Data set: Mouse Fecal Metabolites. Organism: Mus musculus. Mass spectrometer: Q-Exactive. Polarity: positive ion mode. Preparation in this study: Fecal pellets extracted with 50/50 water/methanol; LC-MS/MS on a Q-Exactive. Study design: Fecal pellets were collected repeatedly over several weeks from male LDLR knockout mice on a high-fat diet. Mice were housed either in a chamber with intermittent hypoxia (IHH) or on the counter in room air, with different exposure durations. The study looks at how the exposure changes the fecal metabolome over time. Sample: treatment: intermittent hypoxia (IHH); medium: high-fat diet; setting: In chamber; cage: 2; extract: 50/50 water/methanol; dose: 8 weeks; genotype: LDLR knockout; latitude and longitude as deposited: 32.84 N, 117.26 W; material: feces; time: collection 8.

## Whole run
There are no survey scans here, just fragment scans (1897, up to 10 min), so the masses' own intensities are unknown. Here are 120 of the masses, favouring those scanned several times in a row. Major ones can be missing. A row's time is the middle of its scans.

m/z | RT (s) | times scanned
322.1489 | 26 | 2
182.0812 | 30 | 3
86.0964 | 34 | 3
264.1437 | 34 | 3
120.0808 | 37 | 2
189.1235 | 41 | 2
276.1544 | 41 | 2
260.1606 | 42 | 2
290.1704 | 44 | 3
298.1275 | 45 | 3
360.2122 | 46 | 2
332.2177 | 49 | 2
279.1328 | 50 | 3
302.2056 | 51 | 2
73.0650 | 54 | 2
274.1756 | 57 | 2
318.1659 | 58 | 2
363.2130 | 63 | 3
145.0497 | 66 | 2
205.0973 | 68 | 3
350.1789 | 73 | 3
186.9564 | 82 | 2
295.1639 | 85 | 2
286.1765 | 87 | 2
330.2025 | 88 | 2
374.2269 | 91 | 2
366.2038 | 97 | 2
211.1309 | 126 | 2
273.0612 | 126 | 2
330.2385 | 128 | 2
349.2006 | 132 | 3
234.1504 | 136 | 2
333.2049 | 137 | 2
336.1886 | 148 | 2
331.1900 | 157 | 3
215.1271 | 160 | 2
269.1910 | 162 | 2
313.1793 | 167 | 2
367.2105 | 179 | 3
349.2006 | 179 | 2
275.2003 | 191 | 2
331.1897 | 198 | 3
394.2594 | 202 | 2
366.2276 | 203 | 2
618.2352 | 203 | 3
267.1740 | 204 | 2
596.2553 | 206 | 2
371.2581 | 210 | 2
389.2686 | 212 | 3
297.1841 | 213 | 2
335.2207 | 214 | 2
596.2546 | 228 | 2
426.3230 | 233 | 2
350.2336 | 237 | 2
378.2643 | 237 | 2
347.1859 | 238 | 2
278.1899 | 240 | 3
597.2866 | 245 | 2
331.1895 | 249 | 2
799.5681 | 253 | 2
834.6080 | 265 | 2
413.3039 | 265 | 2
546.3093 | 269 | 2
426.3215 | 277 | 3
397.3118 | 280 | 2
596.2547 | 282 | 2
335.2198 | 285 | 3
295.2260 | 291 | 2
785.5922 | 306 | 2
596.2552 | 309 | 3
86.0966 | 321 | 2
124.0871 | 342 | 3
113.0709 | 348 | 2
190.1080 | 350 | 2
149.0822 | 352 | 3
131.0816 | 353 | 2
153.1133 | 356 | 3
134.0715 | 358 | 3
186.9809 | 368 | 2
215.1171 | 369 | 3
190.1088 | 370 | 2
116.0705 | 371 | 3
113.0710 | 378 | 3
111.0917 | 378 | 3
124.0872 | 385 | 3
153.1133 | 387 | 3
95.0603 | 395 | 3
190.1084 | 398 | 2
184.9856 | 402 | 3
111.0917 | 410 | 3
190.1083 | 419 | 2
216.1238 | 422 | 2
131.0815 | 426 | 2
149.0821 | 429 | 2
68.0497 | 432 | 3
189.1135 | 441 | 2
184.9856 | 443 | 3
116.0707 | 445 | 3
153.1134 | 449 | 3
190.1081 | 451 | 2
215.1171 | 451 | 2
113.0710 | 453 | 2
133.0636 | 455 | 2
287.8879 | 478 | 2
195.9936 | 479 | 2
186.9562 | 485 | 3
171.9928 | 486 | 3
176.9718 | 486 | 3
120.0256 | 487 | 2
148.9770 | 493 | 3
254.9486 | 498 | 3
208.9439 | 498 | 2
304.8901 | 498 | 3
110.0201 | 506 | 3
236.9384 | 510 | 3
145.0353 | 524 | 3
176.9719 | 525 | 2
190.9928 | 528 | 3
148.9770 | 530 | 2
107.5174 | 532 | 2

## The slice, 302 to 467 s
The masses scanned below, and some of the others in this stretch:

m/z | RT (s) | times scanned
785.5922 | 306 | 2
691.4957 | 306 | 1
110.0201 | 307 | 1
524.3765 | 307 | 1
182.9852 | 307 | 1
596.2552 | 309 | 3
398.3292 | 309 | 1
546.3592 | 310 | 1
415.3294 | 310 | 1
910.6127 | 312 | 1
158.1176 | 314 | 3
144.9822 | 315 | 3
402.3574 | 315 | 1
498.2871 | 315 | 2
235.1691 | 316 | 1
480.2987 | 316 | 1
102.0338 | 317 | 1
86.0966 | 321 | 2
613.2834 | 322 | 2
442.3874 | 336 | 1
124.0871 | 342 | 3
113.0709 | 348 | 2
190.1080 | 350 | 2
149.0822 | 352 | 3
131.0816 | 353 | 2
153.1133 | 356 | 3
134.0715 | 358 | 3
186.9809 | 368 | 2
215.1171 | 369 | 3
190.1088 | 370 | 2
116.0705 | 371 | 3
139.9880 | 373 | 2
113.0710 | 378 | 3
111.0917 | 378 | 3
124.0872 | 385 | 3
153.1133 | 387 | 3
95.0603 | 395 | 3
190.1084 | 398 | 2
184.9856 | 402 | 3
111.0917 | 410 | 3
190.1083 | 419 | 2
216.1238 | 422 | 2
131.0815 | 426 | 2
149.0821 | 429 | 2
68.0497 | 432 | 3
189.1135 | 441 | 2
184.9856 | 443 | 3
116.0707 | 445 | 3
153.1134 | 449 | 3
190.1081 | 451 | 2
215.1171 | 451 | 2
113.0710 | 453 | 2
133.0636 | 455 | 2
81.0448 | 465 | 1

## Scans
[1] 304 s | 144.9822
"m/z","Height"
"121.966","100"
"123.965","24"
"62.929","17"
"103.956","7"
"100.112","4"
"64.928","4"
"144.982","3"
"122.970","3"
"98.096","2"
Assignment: Likely inorganic or metal-containing ion. (p = 0.80)

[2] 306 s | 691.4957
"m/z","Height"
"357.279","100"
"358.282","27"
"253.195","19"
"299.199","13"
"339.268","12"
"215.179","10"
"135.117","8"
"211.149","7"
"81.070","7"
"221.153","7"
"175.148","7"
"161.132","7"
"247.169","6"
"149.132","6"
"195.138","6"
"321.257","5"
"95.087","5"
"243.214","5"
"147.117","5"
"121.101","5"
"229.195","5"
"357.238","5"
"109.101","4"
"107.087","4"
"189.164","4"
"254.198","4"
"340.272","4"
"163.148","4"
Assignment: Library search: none. Formula: undetermined. By mass alone: 161.132 C12H17+, 149.132 C11H17+, 147.117 C11H15+, 135.117 C10H15+, 95.087 C7H11+, 81.070 C6H9+.

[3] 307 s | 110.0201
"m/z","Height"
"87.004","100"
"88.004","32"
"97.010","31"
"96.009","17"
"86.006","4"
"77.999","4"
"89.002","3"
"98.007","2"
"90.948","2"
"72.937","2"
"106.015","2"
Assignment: Likely inorganic or metal-containing ion. This scan alone may not settle the call. (p = 0.89)

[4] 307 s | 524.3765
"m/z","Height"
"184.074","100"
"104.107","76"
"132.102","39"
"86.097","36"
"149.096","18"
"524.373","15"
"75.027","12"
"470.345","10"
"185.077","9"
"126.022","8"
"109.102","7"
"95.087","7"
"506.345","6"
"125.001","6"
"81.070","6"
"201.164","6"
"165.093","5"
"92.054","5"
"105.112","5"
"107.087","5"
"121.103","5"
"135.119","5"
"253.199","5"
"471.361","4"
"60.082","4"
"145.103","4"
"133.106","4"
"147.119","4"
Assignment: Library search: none. Tentative formulas, best first: C30H54NO4S+ 0.37. Mass differences fit 3 H2O to 470.345. By mass alone: 109.102 C8H13+, 104.107 C5H14NO+, 95.087 C7H11+, 86.097 C5H12N+, 81.070 C6H9+. Often a marker: 104.107 (choline); isomers are possible.

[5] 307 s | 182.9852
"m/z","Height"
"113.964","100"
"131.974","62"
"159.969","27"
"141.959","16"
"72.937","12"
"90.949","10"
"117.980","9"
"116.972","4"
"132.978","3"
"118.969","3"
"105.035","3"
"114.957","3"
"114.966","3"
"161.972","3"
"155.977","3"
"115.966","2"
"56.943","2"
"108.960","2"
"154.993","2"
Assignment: Likely inorganic or metal-containing ion. (p = 0.80)

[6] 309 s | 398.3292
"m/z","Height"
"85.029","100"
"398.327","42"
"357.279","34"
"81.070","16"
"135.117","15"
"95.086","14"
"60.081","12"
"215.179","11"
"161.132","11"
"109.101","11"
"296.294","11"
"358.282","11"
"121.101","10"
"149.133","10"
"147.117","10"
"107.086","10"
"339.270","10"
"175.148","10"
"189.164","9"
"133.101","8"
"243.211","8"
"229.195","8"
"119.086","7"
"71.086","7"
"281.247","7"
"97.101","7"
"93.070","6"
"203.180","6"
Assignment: Tentative composition C23H44NO4+. (p = 0.78).
Annotated peaks: 60.081 C3H10N+ | 71.086 C5H11+ | 81.070 C6H9+ | 85.029 C4H5O2+ | 93.070 C7H9+ | 95.086 C7H11+ | 97.101 C7H13+ | 107.086 C8H11+ | 109.101 C8H13+ | 119.086 C9H11+ | 121.101 C9H13+ | 133.101 C10H13+ | 135.117 C10H15+ | 147.117 C11H15+ | 149.133 C11H17+ | 161.132 C12H17+ | 175.148 C13H19+ | 189.164 C14H21+ | 203.180 C15H23+ | 215.179 C16H23+ | 281.247 C18H33O2+ loss of C5H11NO2 | 296.294 C19H38NO+ loss of C4H6O3 | 398.327 C23H44NO4+ (precursor)

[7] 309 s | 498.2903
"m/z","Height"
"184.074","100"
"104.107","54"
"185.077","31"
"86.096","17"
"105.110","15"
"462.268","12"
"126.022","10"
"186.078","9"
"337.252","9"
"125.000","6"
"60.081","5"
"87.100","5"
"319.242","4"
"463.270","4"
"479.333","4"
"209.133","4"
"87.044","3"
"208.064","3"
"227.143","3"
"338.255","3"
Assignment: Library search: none. Formula: undetermined. Mass differences fit 2 H2O to 462.268. By mass alone: 104.107 C5H14NO+, 86.096 C5H12N+. Often a marker: 104.107 (choline); isomers are possible.

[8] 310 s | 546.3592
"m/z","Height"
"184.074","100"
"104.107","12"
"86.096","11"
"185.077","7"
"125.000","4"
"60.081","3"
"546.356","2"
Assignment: Likely the lipid LPC 20:3 (C28H52NO7P, [M+H]+). (p = 0.72).
Annotated peaks: 86.096 C5H12N+ | 104.107 C5H14NO+ | 125.000 C2H6O4P+ | 184.074 C5H15NO4P+ | 546.356 C28H53NO7P+ (precursor)

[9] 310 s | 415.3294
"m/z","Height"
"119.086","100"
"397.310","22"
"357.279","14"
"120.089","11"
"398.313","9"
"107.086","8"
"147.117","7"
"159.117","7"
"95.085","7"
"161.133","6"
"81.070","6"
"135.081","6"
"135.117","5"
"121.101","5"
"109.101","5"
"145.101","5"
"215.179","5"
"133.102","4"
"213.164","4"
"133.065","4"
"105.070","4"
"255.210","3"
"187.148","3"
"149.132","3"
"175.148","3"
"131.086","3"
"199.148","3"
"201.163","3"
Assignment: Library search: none. Tentative formulas, best first: C26H43N2O2+ 0.10. By mass alone: 161.133 C12H17+, 159.117 C12H15+, 147.117 C11H15+, 135.117 C10H15+, 119.086 C9H11+, 107.086 C8H11+, 95.085 C7H11+, 81.070 C6H9+.

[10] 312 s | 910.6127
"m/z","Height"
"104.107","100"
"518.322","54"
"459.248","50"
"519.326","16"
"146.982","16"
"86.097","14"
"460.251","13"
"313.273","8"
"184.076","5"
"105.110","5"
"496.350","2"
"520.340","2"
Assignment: Tentative composition C48H90NNaO11P+. Another ion of the same compound would help confirm this. (p = 0.69).
Annotated peaks: 86.097 C5H12N+ | 104.107 C5H14NO+ | 146.982 C2H5NaO4P+ | 184.076 C12H10NO+ | 313.273 C19H37O3+

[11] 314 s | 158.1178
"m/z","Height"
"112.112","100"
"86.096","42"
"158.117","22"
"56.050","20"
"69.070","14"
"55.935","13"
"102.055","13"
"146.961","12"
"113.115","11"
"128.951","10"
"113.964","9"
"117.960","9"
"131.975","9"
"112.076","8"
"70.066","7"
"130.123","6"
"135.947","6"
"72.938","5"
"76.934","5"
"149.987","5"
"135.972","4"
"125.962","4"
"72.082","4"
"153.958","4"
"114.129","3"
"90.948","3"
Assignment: Ion C8H16NO2+, likely [M+H]+ of C8H15NO2; structure open. (p = 0.88).
Annotated peaks: 56.050 C3H6N+ loss of C5H10O2 | 69.070 C5H9+ loss of C3H7NO2 | 70.066 C4H8N+ loss of C4H8O2 | 72.082 C4H10N+ loss of C4H6O2 | 86.096 C5H12N+ loss of C3H4O2 | 102.055 C4H8NO2+ loss of C4H8 | 112.076 C6H10NO+ loss of C2H6O | 112.112 C7H14N+ loss of CH2O2 | 130.123 C7H16NO+ loss of CO | 158.117 C8H16NO2+ (precursor)
Candidates for C8H15NO2 [M+H]+, with the chance of each: 0.09 2-methyl-4-(2-methylpropyl)-1,3-oxazolidin-5-one, CC(C)CC1NC(C)OC1=O | 0.05 2-(ethenylamino)-4-methylpentanoic acid, C=CNC(CC(C)C)C(=O)O | 0.86 something else

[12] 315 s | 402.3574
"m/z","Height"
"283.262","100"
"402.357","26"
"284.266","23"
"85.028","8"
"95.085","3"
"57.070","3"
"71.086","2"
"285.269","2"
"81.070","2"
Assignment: Tentatively 2-hexadecanoyloxyethyl-bis(2-hydroxyethyl)-methylazanium, CCCCCCCCCCCCCCCC(=O)OCC[N+](C)(CCO)CCO or a related isomer (C23H48NO4, [M]+). (p = 0.69).
Annotated peaks: 85.028 C4H5O2+ | 283.262 C18H35O2+ loss of C5H13NO2 | 402.357 C23H48NO4+ (precursor)

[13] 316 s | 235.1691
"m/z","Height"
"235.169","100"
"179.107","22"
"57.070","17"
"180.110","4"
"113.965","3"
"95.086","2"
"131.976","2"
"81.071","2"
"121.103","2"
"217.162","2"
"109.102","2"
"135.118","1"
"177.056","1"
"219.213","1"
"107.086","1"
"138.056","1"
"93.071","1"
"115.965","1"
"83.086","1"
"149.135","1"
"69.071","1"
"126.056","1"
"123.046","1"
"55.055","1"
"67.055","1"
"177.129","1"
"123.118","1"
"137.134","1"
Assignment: Likely 3,5-Ditert-butyl-4-hydroxybenzaldehyde, CC(C)(C)c1cc(C=O)cc(C(C)(C)C)c1O (C15H22O2, [M+H]+). (p = 0.83).
Annotated peaks: 57.070 C4H9+ (piece *C(C)(C)C) | 81.071 C6H9+ loss of C9H14O2 | 95.086 C7H11+ loss of C8H12O2 | 109.102 C8H13+ loss of C7H10O2 | 179.107 C11H15O2+ (piece *c1cc(C=O)cc(C(C)(C)C)c1O) | 235.169 C15H23O2+ (precursor)
Candidates for C15H22O2 [M+H]+, with the chance of each: 0.83 3,5-Ditert-butyl-4-hydroxybenzaldehyde, CC(C)(C)c1cc(C=O)cc(C(C)(C)C)c1O | 0.06 3,5-Di-tert-butylsalicylaldehyde, CC(C)(C)c1cc(C=O)c(O)c(C(C)(C)C)c1 | 0.11 something else

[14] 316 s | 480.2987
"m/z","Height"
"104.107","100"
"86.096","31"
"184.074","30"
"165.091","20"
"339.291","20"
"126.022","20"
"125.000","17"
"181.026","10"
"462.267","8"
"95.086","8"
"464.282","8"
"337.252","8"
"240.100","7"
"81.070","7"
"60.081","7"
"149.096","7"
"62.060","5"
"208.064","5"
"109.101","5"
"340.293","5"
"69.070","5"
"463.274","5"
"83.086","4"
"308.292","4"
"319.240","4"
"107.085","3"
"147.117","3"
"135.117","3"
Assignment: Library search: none. Formula: undetermined. By mass alone: 109.101 C8H13+, 104.107 C5H14NO+, 95.086 C7H11+, 86.096 C5H12N+, 81.070 C6H9+, 62.060 C2H8NO+, 60.081 C3H10N+. Often a marker: 104.107 (choline); isomers are possible.

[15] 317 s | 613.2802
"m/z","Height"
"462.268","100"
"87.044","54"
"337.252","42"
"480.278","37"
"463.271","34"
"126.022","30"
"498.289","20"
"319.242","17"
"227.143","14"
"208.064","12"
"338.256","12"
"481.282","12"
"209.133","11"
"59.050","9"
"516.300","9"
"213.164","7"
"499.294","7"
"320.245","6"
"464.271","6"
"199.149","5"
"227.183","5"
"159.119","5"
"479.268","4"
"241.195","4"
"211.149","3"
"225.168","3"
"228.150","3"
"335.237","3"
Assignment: Tentative composition C26H49N2O10S2+. (p = 0.69).
Annotated peaks: 59.050 C3H7O+ | 87.044 C4H7O2+ | 126.022 C2H8NO3S+ | 199.149 C15H19+ | 208.064 C7H14NO4S+ | 213.164 C16H21+ | 227.143 C16H19O+ | 227.183 C14H27S+ | 479.268 C23H43O8S+ loss of C3H6N2O2S | 498.289 C23H48NO6S2+ loss of C3HNO4 | 516.300 C26H46NO7S+ loss of H3NO3S
Candidates for C26H45NO10S2 [M+NH4]+, with the chance of each: 0.17 3-Sulfocholyltaurine, CC(CCC(=O)NCCS(=O)(=O)O)C1CCC2C3C(O)CC4CC(OS(=O)(=O)O)CCC4(C)C3CC(O)C12C | 0.05 CC(CCC(=O)NCCS(=O)(=O)O)C1CCC2C3C(OS(=O)(=O)O)C(O)C4CC(O)CCC4(C)C3CCC12C | 0.05 CC(CCC(=O)NCCS(=O)(=O)O)C1CCC2C3C(OS(=O)(=O)O)CC4CC(O)CCC4(C)C3CC(O)C12C | 0.73 something else

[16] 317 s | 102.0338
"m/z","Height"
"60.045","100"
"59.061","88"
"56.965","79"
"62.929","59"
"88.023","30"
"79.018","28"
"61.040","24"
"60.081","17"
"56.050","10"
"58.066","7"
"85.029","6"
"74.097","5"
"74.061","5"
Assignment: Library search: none. Formula: undetermined. By mass alone: 85.029 C4H5O2+.

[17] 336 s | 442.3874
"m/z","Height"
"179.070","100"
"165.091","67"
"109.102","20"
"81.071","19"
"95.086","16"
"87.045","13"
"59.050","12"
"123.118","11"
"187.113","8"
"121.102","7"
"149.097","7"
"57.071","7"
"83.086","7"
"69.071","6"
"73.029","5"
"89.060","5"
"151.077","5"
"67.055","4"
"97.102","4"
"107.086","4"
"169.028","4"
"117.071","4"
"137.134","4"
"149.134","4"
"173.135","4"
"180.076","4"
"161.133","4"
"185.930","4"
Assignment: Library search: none. Formula: undetermined. By mass alone: 149.097 C10H13O+, 123.118 C9H15+, 121.102 C9H13+, 95.086 C7H11+, 87.045 C4H7O2+, 83.086 C6H11+, 81.071 C6H9+, 73.029 C3H5O2+, 69.071 C5H9+, 59.050 C3H7O+, 57.071 C4H9+.

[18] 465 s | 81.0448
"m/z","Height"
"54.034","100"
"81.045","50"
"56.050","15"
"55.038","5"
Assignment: Ion C4H5N2+, likely [M+H]+ of C4H4N2; structure open. (p = 0.88).
Annotated peaks: 54.034 C3H4N+ loss of HCN | 81.045 C4H5N2+ (precursor)
Candidates for C4H4N2 [M+H]+, with the chance of each: 0.11 Pyrimidine, c1cncnc1 | 0.11 Pyrazine, c1cnccn1 | 0.11 Pyridazine, c1ccnnc1 | 0.67 something else

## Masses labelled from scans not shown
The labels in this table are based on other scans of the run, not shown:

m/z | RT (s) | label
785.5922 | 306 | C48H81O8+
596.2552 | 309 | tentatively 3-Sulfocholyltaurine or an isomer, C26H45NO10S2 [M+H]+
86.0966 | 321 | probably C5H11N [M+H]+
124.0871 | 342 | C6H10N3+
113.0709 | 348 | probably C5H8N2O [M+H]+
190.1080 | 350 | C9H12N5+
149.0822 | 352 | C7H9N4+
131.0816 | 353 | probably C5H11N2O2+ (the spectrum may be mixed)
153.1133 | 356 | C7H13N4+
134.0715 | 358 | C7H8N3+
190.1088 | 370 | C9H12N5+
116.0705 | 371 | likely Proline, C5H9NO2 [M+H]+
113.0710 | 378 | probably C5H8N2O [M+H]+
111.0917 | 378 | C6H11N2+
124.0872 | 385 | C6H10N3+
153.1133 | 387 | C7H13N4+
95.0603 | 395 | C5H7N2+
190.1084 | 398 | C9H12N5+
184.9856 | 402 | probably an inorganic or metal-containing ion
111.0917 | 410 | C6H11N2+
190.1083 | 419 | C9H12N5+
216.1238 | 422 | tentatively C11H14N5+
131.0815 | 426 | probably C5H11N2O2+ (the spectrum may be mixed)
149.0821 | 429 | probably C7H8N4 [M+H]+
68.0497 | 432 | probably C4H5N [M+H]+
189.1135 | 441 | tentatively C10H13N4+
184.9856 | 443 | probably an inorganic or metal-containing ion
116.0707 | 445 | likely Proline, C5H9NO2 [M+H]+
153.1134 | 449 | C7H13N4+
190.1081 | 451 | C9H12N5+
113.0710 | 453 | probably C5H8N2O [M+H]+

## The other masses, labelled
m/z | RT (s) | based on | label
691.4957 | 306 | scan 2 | unknown
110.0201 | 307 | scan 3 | probably an inorganic or metal-containing ion
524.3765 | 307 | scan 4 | unknown
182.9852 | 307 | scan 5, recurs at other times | probably an inorganic or metal-containing ion (perhaps background, or a peak's tail)
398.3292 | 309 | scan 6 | tentatively C23H44NO4+
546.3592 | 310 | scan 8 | likely LPC 20:3, C28H52NO7P [M+H]+
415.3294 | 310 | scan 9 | unknown
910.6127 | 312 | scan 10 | tentatively C48H90NNaO11P+
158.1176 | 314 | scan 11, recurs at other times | probably C8H15NO2 [M+H]+ (perhaps background, or a peak's tail)
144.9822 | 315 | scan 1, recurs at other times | probably an inorganic or metal-containing ion (perhaps background, or a peak's tail)
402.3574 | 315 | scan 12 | tentatively 2-hexadecanoyloxyethyl-bis(2-hydroxyethyl)-methylazanium or an isomer, C23H48NO4 [M]+, usually a lab contaminant
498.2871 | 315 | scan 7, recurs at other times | unknown (perhaps background, or a peak's tail)
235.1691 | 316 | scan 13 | likely 3,5-Ditert-butyl-4-hydroxybenzaldehyde, C15H22O2 [M+H]+, usually a lab contaminant
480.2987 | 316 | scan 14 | unknown
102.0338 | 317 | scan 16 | unknown
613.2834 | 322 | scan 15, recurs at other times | tentatively C26H49N2O10S2+ (perhaps background, or a peak's tail)
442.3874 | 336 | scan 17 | unknown
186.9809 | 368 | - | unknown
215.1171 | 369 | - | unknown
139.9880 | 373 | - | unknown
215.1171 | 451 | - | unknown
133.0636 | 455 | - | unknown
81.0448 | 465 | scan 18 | probably C4H4N2 [M+H]+